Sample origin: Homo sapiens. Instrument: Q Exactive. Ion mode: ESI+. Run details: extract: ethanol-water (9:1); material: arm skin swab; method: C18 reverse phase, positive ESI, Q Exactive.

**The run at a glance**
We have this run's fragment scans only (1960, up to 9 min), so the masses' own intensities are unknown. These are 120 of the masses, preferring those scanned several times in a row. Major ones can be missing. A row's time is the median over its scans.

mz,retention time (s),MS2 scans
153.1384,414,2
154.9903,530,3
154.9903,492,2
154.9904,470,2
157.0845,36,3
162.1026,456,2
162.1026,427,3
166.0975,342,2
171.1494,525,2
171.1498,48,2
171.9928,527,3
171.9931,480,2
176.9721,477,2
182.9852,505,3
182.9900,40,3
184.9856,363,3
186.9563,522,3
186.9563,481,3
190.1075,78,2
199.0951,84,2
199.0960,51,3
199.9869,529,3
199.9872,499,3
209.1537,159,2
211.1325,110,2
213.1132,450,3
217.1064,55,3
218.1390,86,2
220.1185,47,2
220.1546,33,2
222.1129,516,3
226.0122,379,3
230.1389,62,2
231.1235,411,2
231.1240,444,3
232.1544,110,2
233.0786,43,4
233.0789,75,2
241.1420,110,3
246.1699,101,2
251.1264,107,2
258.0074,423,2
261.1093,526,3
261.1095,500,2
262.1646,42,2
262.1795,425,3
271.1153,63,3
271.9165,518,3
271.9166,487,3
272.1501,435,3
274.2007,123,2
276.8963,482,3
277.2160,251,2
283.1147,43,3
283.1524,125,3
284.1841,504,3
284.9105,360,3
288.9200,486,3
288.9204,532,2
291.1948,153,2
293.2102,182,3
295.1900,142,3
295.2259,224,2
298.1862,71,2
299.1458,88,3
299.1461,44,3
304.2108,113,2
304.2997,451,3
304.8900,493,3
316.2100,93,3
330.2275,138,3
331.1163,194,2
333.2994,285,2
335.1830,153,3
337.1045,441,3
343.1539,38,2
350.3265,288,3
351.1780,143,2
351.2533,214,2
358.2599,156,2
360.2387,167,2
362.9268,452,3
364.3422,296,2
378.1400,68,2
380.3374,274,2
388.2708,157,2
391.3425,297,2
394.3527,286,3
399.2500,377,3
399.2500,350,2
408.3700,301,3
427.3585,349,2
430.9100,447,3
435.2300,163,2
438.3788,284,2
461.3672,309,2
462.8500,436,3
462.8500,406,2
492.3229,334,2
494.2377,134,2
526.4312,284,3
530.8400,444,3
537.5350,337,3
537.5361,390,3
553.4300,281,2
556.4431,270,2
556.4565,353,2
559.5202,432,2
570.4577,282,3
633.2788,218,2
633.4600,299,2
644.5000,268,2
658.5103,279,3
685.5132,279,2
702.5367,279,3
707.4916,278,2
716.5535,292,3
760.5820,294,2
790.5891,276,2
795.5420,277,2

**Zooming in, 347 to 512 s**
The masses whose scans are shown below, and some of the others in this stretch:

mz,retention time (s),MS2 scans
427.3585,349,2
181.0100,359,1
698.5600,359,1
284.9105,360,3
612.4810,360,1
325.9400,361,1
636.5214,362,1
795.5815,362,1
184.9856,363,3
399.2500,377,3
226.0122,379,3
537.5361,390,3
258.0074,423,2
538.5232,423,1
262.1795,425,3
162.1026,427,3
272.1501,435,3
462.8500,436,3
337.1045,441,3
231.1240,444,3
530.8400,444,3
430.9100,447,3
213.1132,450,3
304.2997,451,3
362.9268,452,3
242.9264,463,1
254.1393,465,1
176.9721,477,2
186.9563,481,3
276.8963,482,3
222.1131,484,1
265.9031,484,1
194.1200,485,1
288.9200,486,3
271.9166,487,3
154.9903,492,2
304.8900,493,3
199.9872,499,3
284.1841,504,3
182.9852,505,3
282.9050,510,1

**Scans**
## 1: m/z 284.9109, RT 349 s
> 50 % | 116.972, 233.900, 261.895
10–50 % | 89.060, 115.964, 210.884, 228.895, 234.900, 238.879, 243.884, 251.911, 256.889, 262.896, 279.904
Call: Likely inorganic or metal-containing ion.

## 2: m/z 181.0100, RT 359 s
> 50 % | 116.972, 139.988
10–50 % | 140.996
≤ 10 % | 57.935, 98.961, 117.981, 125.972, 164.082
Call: Likely inorganic or metal-containing ion. This scan alone may not settle the call.

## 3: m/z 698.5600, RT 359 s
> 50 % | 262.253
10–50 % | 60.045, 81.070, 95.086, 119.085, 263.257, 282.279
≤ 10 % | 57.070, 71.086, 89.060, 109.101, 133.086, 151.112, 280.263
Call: Tentative composition C40H76NO8+. This scan alone may not settle the call.
Peak assignments:
- 57.070 C4H9+
- 60.045 C2H6NO+
- 71.086 C5H11+
- 81.070 C6H9+
- 95.086 C7H11+
- 109.101 C8H13+
- 119.085 C9H11+
- 151.112 C10H15O+
- 262.253 C18H32N+
- 280.263 C18H34NO+
- 282.279 C18H36NO+

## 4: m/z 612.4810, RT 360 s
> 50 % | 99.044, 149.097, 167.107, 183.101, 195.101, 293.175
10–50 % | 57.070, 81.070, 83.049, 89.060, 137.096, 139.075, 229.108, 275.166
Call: Tentative composition C35H66NO7+.
Peak assignments:
- 57.070 C4H9+
- 81.070 C6H9+
- 83.049 C5H7O+
- 99.044 C5H7O2+
- 137.096 C9H13O+
- 139.075 C8H11O2+
- 149.097 C10H13O+
- 167.107 C10H15O2+
- 183.101 C10H15O3+
- 195.101 C11H15O3+
- 229.108 C11H17O5+
- 275.166 C17H23O3+
- 293.175 C17H25O4+

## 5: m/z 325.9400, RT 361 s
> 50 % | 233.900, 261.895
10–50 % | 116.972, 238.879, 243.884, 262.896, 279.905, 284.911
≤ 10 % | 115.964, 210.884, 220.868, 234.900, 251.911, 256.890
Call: Likely inorganic or metal-containing ion.

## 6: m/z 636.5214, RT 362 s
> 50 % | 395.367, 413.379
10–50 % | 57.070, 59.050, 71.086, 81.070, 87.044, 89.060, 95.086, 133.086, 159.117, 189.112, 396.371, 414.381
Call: Tentative composition C38H70NO6+.
Peak assignments:
- 57.070 C4H9+
- 59.050 C3H7O+
- 71.086 C5H11+
- 81.070 C6H9+
- 87.044 C4H7O2+
- 95.086 C7H11+
- 159.117 C12H15+
- 189.112 C9H17O4+
- 413.379 C29H49O+

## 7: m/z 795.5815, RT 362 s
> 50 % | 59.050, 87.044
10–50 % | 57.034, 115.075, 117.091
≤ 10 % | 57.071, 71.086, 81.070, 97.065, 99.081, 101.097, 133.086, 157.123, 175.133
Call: Small ions: 87.044 C4H7O2+, 59.050 C3H7O+, 57.034 C3H5O+. No confident formula. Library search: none.

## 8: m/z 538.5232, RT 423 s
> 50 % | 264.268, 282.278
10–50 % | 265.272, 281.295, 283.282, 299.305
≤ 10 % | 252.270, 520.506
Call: Probably Cer 34:1;O2, C34H67NO3, as [M+H]+.
Peak assignments:
- 252.270 C17H34N+
- 264.268 C18H34N+
- 282.278 C18H36NO+

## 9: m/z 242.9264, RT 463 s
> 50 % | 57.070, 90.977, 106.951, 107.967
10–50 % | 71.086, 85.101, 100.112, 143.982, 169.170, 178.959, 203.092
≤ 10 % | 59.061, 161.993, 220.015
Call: Likely inorganic or metal-containing ion.

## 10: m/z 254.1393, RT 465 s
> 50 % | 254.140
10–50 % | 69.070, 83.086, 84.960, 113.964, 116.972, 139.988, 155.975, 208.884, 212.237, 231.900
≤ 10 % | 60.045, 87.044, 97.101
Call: Small ions: 97.101 C7H13+, 87.044 C4H7O2+, 83.086 C6H11+, 69.070 C5H9+, 60.045 C2H6NO+. No confident formula. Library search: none.

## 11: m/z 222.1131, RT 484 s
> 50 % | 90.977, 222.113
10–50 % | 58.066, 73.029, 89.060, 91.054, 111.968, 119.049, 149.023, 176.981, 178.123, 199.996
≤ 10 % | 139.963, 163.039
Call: Tentative composition C12H16NO3+.
Peak assignments:
- 58.066 C3H8N+
- 73.029 C3H5O2+
- 91.054 C7H7+
- 119.049 C8H7O+
- 149.023 C8H5O3+ (loss of C4H11N)
- 163.039 C9H7O3+ (loss of C3H9N)
- 178.123 C11H16NO+ (loss of CO2)
- 222.113 C12H16NO3+ precursor

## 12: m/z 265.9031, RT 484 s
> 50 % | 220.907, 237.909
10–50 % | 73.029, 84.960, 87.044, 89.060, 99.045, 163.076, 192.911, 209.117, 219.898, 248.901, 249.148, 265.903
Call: Likely inorganic or metal-containing ion. This scan alone may not settle the call.

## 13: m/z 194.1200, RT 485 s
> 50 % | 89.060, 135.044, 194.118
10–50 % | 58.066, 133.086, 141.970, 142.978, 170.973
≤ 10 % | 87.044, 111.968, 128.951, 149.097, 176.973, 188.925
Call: Ion C11H16NO2+, likely [M+H]+ of C11H15NO2; structure open.
Peak assignments:
- 58.066 C3H8N+
- 87.044 C4H7O2+
- 135.044 C8H7O2+ (loss of C3H9N)
- 149.097 C10H13O+ (loss of CH3NO)
- 194.118 C11H16NO2+ precursor

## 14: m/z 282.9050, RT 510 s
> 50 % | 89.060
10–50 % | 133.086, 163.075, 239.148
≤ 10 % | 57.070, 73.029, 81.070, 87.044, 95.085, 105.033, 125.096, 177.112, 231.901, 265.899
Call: Small ions: 81.070 C6H9+, 73.029 C3H5O2+, 57.070 C4H9+. No confident formula. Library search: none.

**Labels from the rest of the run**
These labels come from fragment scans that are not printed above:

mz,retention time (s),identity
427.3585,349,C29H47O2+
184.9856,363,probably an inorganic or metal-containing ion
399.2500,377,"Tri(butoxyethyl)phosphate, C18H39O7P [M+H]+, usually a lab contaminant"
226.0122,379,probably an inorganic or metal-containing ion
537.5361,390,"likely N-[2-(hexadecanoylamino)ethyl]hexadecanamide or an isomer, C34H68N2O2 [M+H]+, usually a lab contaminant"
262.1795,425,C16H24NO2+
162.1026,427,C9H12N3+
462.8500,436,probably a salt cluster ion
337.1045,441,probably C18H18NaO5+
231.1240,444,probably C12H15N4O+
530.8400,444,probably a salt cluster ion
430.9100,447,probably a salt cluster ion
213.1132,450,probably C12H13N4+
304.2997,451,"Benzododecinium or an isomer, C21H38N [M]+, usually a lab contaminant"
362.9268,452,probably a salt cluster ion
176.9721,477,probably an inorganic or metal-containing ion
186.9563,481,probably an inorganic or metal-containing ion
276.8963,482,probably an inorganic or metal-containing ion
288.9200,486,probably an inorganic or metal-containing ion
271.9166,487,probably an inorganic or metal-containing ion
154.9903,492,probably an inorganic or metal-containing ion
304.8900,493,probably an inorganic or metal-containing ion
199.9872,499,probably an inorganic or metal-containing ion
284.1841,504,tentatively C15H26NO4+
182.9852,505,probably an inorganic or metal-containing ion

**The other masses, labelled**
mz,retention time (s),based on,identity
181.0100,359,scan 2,probably an inorganic or metal-containing ion
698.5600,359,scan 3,tentatively C40H76NO8+
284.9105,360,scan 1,probably an inorganic or metal-containing ion
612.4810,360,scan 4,tentatively C35H66NO7+
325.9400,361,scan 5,probably an inorganic or metal-containing ion
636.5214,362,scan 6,tentatively C38H70NO6+
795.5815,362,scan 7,no label
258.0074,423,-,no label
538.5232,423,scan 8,"likely Cer 34:1;O2, C34H67NO3 [M+H]+"
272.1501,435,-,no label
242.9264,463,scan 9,probably an inorganic or metal-containing ion
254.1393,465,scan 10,no label
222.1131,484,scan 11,tentatively C12H16NO3+
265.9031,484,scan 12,probably an inorganic or metal-containing ion
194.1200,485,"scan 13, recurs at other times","probably C11H15NO2 [M+H]+ (perhaps background, or a peak's tail)"
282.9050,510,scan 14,no label